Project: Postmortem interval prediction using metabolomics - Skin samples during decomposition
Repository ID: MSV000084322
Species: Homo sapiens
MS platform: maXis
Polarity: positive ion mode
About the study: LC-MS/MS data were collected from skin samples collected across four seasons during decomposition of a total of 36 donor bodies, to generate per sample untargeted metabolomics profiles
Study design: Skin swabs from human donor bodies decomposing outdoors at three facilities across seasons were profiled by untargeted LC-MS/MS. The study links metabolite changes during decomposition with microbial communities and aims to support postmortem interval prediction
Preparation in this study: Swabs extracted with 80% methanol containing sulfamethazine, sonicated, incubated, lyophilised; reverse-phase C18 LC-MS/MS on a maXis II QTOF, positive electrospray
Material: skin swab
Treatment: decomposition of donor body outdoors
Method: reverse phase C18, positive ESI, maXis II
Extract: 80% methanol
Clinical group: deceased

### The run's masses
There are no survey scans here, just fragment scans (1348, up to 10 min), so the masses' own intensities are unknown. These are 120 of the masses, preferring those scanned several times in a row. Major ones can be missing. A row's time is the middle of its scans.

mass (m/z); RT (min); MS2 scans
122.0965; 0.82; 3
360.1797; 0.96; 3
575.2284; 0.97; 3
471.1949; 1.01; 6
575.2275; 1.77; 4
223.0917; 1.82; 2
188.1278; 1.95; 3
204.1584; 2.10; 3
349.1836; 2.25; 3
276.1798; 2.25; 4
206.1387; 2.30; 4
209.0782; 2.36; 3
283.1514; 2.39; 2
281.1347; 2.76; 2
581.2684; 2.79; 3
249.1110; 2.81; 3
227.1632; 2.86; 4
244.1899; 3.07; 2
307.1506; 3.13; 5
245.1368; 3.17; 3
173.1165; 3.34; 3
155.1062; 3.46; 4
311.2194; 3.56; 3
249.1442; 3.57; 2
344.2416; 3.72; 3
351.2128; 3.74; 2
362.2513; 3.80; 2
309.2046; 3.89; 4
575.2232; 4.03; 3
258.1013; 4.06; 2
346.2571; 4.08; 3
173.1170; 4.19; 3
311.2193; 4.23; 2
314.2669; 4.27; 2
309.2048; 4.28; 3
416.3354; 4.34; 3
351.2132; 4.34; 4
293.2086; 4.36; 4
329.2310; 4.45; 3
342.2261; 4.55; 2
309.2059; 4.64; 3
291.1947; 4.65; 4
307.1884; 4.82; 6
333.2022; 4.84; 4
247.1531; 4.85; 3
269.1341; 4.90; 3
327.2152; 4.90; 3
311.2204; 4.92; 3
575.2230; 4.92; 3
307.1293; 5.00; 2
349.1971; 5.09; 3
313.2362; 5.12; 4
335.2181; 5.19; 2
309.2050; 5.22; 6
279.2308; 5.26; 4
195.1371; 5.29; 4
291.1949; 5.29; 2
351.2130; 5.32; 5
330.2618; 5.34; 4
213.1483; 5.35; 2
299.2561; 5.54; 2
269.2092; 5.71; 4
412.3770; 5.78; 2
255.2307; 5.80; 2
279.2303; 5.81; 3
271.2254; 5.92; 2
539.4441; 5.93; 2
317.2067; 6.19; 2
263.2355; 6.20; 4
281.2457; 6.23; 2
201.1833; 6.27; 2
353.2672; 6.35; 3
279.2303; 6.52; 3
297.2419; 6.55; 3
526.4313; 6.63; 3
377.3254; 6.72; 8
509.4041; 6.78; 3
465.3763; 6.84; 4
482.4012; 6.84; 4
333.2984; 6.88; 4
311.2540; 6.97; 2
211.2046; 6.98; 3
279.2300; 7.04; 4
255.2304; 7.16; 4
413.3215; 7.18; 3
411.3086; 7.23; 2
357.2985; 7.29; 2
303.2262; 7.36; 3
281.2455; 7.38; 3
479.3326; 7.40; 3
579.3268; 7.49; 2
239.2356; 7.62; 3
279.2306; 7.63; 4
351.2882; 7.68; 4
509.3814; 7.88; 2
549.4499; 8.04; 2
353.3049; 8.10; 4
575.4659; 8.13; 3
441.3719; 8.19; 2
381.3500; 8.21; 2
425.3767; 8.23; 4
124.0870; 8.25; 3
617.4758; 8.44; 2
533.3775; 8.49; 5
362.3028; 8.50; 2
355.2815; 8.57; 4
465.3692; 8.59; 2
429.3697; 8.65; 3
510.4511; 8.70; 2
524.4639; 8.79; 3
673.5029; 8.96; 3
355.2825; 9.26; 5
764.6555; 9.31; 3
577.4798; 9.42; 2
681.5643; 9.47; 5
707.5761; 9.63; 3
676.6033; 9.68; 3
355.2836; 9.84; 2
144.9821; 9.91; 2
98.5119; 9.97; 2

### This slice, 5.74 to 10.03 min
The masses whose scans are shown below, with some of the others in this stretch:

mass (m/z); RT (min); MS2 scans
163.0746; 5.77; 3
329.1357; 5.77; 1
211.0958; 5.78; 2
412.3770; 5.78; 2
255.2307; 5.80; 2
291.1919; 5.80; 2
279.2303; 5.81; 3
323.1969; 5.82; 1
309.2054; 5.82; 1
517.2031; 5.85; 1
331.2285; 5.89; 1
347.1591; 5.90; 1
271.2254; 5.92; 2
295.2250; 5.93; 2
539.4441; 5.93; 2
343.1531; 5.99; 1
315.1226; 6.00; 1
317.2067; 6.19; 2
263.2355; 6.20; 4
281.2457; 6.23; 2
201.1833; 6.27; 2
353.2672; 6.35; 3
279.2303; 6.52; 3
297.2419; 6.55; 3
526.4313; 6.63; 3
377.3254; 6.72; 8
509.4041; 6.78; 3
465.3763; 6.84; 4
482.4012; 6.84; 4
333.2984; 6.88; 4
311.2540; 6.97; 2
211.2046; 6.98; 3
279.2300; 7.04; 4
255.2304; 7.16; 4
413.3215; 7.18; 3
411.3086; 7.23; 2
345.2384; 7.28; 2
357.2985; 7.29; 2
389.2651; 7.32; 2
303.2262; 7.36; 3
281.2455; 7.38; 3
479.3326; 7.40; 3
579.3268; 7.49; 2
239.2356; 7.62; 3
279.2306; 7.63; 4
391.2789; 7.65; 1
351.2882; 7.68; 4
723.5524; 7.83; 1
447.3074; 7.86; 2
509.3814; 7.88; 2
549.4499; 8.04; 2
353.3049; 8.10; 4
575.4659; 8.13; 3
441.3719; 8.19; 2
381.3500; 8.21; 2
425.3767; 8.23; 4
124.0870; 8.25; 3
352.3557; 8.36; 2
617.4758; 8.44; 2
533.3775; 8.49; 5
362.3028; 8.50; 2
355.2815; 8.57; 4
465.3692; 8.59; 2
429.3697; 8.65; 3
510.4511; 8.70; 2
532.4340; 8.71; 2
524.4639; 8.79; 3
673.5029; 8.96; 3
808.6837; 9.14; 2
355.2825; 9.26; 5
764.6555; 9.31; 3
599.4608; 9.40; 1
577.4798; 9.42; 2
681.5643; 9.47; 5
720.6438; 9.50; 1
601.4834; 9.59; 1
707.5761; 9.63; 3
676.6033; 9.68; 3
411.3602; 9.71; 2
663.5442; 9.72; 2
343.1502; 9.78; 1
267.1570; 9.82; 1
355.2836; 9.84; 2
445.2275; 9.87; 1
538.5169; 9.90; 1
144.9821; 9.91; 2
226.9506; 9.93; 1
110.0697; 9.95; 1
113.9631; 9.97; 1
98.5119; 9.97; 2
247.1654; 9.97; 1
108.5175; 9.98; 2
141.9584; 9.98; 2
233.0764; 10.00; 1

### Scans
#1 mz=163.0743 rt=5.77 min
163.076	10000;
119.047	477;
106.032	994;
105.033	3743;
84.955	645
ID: Best ion formula, uncertain: C10H11O2+.
Chance of each structure for C10H10O2 [M+H]+: Allyl benzoate, C=CCOC(=O)c1ccccc1 0.25; Benzoylacetone, CC(=O)CC(=O)c1ccccc1 0.04; something else 0.71
Peak formulas, by exact mass: 105.033 = C7H5O+ (loss of C3H6O); 163.076 = C10H11O2+ precursor

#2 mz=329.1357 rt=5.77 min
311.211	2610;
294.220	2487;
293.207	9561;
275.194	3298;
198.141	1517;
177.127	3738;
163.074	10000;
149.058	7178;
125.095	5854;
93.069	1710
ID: Best ion formula, uncertain: C19H21O5+. This scan alone may not settle the call.

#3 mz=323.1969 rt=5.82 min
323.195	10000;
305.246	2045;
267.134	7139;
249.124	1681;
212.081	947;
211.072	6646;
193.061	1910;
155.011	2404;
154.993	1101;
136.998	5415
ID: [M+H]+ of C15H31O5P; best candidate, uncertain: butyl 3-dibutoxyphosphorylpropanoate, CCCCOC(=O)CCP(=O)(OCCCC)OCCCC. Likely class: Organic phosphonic acids and derivatives. This scan alone may not settle the call.
Chance of each structure for C15H31O5P [M+H]+: butyl 3-dibutoxyphosphorylpropanoate, CCCCOC(=O)CCP(=O)(OCCCC)OCCCC 0.67; something else 0.33
Peak formulas, by exact mass: 155.011 = C3H8O5P+ (loss of C12H24); 193.061 = C7H14O4P+ (loss of C8H18O); 211.072 = C7H16O5P+ (loss of C8H16); 249.124 = C11H22O4P+ (loss of C4H10O); 267.134 = C11H24O5P+ (loss of C4H8); 323.195 = C15H32O5P+ precursor

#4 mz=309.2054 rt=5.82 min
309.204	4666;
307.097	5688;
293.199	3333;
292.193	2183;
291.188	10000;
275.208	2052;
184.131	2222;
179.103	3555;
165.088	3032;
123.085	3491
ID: Best ion formula, uncertain: C18H29O4+. This scan alone may not settle the call. Some main peaks are unassigned, so the spectrum may be mixed.

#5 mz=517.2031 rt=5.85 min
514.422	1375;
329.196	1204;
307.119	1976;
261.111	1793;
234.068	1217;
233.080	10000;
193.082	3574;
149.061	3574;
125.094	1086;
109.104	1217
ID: Best ion formula, uncertain: C27H33O10+. Likely class: Benzene and substituted derivatives. This scan alone may not settle the call.
Chance of each structure for C27H32O10 [M+H]+: O=C(CCCC(=O)OCCOCCOC(=O)c1ccccc1)OCCOCCOC(=O)c1ccccc1 (in silico) 0.11; something else 0.89
Peak formulas, by exact mass: 149.061 = C9H9O2+; 233.080 = C13H13O4+; 261.111 = C15H17O4+; 307.119 = C16H19O6+

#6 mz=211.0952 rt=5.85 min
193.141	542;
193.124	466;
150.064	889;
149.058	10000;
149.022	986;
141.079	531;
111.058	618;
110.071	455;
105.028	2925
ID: [M+H]+ of C11H14O4, probably 2-(2-Hydroxyethoxy)ethyl benzoate, O=C(OCCOCCO)c1ccccc1. Likely class: Benzene and substituted derivatives. This scan alone may not settle the call.
Chance of each structure for C11H14O4 [M+H]+: 2-(2-Hydroxyethoxy)ethyl benzoate, O=C(OCCOCCO)c1ccccc1 0.77; something else 0.23
Peak formulas, by exact mass: 149.022 = C8H5O3+; 149.058 = C9H9O2+ (*CCOC(=O)c1ccccc1)

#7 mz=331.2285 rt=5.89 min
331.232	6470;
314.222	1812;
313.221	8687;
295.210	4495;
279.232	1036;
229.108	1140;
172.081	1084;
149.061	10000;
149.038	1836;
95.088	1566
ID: Tentative formulas, best first: C18H35O3S+ 0.38. Losses from the precursor: H2O to 313.221, 2 H2O to 295.210.

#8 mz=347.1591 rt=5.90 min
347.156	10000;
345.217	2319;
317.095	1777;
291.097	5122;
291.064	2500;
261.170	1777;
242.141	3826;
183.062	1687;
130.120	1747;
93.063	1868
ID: Best ion formula, uncertain: C14H29NaO6P+. This ion alone may not settle the call.

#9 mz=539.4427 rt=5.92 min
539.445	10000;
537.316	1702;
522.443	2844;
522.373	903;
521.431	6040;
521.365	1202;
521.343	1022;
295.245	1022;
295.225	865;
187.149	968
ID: Best ion formula, uncertain: C36H59O3+. This ion alone may not settle the call.
Peak formulas, by exact mass: 187.149 = C14H19+; 295.225 = C18H31O3+; 295.245 = C22H31+; 521.431 = C36H57O2+ (loss of H2O); 539.445 = C36H59O3+ precursor

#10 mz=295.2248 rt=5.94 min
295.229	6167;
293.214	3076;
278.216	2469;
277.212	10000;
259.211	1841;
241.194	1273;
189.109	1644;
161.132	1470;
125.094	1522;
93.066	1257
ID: Composition C18H31O3+; not identified further.

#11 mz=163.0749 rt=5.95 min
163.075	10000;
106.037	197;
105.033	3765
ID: Composition C10H11O2+; not identified further.
Chance of each structure: Allyl benzoate, C=CCOC(=O)c1ccccc1 as [M+H]+ 0.38; Benzoylacetone, CC(=O)CC(=O)c1ccccc1 as [M+H]+ 0.11; 3-hydroxypropyl benzoate, O=C(OCCCO)c1ccccc1 as [M+H-H2O]+ 0.06; something else 0.45
Peak formulas, by exact mass: 105.033 = C7H5O+ (loss of C3H6O); 163.075 = C10H11O2+ precursor

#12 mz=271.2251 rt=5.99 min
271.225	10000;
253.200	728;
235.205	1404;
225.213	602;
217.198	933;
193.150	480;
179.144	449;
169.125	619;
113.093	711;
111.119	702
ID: Composition C16H31O3+; not identified further. This scan alone may not settle the call.

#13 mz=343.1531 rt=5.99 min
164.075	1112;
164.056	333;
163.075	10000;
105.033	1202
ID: Tentatively Di(propylene glycol) dibenzoate, CC(COCC(C)OC(=O)c1ccccc1)OC(=O)c1ccccc1 or a related isomer (C20H22O5, [M+H]+). This scan alone may not settle the call.
Chance of each structure for C20H22O5 [M+H]+: Di(propylene glycol) dibenzoate, CC(COCC(C)OC(=O)c1ccccc1)OC(=O)c1ccccc1 0.38; 2-(2-benzoyloxypropoxy)propyl benzoate, CC(COC(=O)c1ccccc1)OCC(C)OC(=O)c1ccccc1 0.05; 3-(3-benzoyloxypropoxy)propyl benzoate, O=C(OCCCOCCCOC(=O)c1ccccc1)c1ccccc1 0.04; something else 0.53
Peak formulas, by exact mass: 105.033 = C7H5O+; 163.075 = C10H11O2+ (loss of C10H12O3)

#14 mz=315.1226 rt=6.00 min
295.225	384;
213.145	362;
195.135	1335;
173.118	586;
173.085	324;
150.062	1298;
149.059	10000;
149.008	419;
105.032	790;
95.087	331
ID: [M+H]+ of C18H18O5, probably Diethylene glycol dibenzoate, O=C(OCCOCCOC(=O)c1ccccc1)c1ccccc1. This scan alone may not settle the call.
Chance of each structure for C18H18O5 [M+H]+: Diethylene glycol dibenzoate, O=C(OCCOCCOC(=O)c1ccccc1)c1ccccc1 0.76; something else 0.24
Peak formulas, by exact mass: 149.059 = C9H9O2+ (*CCOC(=O)c1ccccc1)

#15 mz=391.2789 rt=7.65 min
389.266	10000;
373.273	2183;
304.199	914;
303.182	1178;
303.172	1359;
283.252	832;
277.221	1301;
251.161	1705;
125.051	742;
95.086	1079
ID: Tentative formulas, best first: C19H39N2O6+ 0.10.

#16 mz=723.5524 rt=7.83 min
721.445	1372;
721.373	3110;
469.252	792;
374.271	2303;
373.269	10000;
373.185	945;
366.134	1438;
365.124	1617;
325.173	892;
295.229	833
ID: Best ion formula, uncertain: C44H76NaO6+. This ion alone may not settle the call.
Peak formulas, by exact mass: 295.229 = C18H31O3+; 373.269 = C22H38NaO3+; 469.252 = C26H38NaO6+

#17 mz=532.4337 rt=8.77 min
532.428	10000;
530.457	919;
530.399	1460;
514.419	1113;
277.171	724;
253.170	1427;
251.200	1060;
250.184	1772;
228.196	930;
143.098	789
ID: Best ion formula, uncertain: C31H59NNaO4+. This ion alone may not settle the call.
Peak formulas, by exact mass: 228.196 = C13H26NO2+; 514.419 = C31H57NNaO3+ (loss of H2O); 532.428 = C31H59NNaO4+ precursor

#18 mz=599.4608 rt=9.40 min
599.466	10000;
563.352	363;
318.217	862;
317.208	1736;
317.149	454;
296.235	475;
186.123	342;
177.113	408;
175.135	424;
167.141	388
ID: Best ion formula, uncertain: C38H63O5+. This scan alone may not settle the call.

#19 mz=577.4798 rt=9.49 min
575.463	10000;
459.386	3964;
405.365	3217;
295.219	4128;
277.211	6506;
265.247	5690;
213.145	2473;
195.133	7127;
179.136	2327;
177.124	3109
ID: Best ion formula, uncertain: C36H65O5+. This scan alone may not settle the call. Some main peaks are unassigned, so the spectrum may be mixed.

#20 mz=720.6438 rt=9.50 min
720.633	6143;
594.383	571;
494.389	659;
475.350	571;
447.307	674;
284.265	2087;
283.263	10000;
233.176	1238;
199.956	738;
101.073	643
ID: Small ions: 101.073 C4H9N2O+.

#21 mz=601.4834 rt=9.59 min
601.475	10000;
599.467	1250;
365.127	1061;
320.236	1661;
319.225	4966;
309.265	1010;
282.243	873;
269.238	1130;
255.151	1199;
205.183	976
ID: Best ion formula, uncertain: C36H66NaO5+. This ion alone may not settle the call.

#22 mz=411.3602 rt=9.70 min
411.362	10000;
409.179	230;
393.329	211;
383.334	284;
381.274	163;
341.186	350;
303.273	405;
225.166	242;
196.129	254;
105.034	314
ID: Best ion formula, uncertain: C29H47O+. This scan alone may not settle the call.

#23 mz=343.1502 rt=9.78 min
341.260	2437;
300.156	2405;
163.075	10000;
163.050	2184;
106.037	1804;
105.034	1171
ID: [M+H]+ of C20H22O5, probably Di(propylene glycol) dibenzoate, CC(COCC(C)OC(=O)c1ccccc1)OC(=O)c1ccccc1. This scan alone may not settle the call.
Chance of each structure for C20H22O5 [M+H]+: Di(propylene glycol) dibenzoate, CC(COCC(C)OC(=O)c1ccccc1)OC(=O)c1ccccc1 0.75; 2-(2-benzoyloxypropoxy)propyl benzoate, CC(COC(=O)c1ccccc1)OCC(C)OC(=O)c1ccccc1 0.05; 3-(3-benzoyloxypropoxy)propyl benzoate, O=C(OCCCOCCCOC(=O)c1ccccc1)c1ccccc1 0.05; something else 0.15
Peak formulas, by exact mass: 105.034 = C7H5O+ benzoyl; 163.075 = C10H11O2+ (*CC(C)OC(=O)c1ccccc1)

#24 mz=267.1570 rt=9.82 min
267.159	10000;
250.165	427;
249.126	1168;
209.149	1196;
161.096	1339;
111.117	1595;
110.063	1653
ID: Best ion formula, uncertain: C15H23O4+. This scan alone may not settle the call.

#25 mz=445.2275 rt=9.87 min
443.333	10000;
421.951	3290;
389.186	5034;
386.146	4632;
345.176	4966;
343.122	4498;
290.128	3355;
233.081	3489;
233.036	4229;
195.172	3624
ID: Best ion formula, uncertain: C20H39NaO7P+. This scan alone may not settle the call.

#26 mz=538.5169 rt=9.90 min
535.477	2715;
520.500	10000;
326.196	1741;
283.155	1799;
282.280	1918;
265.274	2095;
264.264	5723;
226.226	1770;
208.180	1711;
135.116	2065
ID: Composition C34H68NO3+; not identified further.

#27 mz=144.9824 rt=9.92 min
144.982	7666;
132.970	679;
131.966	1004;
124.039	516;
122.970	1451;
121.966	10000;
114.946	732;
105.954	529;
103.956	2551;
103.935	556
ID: Best ion formula, uncertain: C5H2N2NaS+. This scan alone may not settle the call. Some main peaks are unassigned, so the spectrum may be mixed.

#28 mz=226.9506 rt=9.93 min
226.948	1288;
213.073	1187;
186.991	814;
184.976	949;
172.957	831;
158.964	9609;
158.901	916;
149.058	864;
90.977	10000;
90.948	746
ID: Likely salt cluster ion. This scan alone may not settle the call.

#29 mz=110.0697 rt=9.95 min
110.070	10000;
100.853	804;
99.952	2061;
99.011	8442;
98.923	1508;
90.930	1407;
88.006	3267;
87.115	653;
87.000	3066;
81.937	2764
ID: Best ion formula, uncertain: C5H8N3+. This scan alone may not settle the call. Some main peaks are unassigned, so the spectrum may be mixed.

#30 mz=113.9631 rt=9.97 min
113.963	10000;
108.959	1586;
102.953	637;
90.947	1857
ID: Likely inorganic or metal-containing ion.

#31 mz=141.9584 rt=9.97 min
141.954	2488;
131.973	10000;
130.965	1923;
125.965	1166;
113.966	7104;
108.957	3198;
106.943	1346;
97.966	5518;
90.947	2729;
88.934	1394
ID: Likely inorganic or metal-containing ion.

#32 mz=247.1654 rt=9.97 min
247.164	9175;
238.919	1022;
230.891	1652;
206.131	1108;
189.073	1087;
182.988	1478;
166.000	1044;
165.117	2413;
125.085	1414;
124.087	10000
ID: Composition C12H19N6+; not identified further. This scan alone may not settle the call.

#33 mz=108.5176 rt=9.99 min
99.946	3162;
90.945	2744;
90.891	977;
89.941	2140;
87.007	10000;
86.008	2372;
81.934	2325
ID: Likely inorganic or metal-containing ion. This scan alone may not settle the call.

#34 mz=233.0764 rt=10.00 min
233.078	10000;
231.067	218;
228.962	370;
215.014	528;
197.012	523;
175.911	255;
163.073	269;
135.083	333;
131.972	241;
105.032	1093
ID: Best ion formula, uncertain: C11H14NaO4+. This ion alone may not settle the call.

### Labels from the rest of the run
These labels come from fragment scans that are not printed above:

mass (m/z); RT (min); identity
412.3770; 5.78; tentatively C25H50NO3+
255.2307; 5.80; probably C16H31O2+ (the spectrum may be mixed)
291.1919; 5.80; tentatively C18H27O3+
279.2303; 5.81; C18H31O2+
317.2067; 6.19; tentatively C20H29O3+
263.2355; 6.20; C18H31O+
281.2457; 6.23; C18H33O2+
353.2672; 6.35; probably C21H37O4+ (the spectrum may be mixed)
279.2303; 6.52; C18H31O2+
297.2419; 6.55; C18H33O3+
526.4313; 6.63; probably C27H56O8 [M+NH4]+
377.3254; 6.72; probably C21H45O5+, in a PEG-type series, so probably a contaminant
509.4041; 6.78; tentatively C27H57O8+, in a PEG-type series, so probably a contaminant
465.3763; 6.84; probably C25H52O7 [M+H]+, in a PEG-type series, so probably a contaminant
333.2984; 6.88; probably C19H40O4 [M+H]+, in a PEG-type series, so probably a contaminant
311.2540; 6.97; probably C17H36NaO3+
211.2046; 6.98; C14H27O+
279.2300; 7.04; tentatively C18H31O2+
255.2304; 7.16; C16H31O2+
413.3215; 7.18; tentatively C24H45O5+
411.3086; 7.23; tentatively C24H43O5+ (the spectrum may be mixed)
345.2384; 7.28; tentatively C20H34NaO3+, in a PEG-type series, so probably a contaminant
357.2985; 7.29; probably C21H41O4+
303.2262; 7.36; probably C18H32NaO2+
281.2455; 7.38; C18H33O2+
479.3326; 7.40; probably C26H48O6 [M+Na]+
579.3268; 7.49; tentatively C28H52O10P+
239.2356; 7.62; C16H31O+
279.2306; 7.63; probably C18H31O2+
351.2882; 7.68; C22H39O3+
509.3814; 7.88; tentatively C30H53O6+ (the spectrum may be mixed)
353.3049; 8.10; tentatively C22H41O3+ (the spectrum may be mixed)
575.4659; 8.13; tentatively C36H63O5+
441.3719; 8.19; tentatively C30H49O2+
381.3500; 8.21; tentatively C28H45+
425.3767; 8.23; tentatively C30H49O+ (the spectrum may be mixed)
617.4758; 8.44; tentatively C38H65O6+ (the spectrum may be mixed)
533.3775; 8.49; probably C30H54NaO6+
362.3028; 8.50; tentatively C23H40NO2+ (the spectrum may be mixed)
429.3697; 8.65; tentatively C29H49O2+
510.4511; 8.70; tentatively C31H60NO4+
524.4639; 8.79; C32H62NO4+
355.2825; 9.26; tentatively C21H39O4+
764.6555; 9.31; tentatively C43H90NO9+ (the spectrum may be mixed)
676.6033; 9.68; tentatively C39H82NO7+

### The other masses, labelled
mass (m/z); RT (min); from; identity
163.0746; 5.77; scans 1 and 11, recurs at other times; tentatively C10H11O2+ (perhaps background, or a peak's tail)
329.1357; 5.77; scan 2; tentatively C19H21O5+
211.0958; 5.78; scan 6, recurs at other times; likely 2-(2-Hydroxyethoxy)ethyl benzoate, C11H14O4 [M+H]+, usually a lab contaminant (perhaps background, or a peak's tail)
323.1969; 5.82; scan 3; tentatively butyl 3-dibutoxyphosphorylpropanoate, C15H31O5P [M+H]+, usually a lab contaminant
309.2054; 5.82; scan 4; tentatively C18H29O4+ (the spectrum may be mixed)
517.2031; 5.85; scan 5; tentatively C27H33O10+
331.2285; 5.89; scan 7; unlabelled
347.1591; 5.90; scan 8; tentatively C14H29NaO6P+
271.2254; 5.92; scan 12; probably C16H31O3+
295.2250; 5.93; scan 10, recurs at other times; probably C18H31O3+ (perhaps background, or a peak's tail)
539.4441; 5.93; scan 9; tentatively C36H59O3+
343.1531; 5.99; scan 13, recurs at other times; tentatively Di(propylene glycol) dibenzoate or an isomer, C20H22O5 [M+H]+, usually a lab contaminant (perhaps background, or a peak's tail)
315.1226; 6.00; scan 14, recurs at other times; likely Diethylene glycol dibenzoate, C18H18O5 [M+H]+, usually a lab contaminant (perhaps background, or a peak's tail)
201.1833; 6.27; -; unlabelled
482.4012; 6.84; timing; probably [M+NH4]+ of the molecule that gives 465.3763 (C25H52O7), in a PEG-type series, so probably a contaminant
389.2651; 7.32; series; likely a PEG-type polymer or detergent, one of a series 44.026 Da apart in neutral mass
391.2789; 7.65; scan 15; unlabelled
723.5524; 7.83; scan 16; tentatively C44H76NaO6+
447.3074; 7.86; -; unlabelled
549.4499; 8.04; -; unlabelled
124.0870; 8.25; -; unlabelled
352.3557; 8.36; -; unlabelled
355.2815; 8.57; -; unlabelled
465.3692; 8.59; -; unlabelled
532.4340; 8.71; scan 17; tentatively C31H59NNaO4+
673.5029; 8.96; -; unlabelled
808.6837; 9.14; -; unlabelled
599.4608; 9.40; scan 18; tentatively C38H63O5+
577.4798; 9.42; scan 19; tentatively C36H65O5+ (the spectrum may be mixed)
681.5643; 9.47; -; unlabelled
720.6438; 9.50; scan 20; unlabelled
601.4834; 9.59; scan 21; tentatively C36H66NaO5+
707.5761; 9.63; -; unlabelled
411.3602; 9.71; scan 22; tentatively C29H47O+
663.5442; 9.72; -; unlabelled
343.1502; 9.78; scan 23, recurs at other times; likely Di(propylene glycol) dibenzoate, C20H22O5 [M+H]+, usually a lab contaminant (perhaps background, or a peak's tail)
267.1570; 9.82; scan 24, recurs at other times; tentatively C15H23O4+ (perhaps background, or a peak's tail)
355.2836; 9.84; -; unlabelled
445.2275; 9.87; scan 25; tentatively C20H39NaO7P+
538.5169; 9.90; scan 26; probably C34H68NO3+
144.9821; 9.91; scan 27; tentatively C5H2N2NaS+ (the spectrum may be mixed)
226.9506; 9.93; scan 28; probably a salt cluster ion
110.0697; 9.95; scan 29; tentatively C5H8N3+ (the spectrum may be mixed)
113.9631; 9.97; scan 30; probably an inorganic or metal-containing ion
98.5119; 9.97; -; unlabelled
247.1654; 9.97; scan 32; probably C12H19N6+
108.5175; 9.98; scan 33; probably an inorganic or metal-containing ion
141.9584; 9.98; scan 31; probably an inorganic or metal-containing ion
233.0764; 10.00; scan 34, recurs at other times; tentatively C11H14NaO4+ (perhaps background, or a peak's tail)

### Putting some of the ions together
- At 6.84 min, 2 masses probably come from one molecule, C25H52O7, in a PEG-type series, so probably a contaminant: 465.3763 [M+H]+ and 482.4012 [M+NH4]+.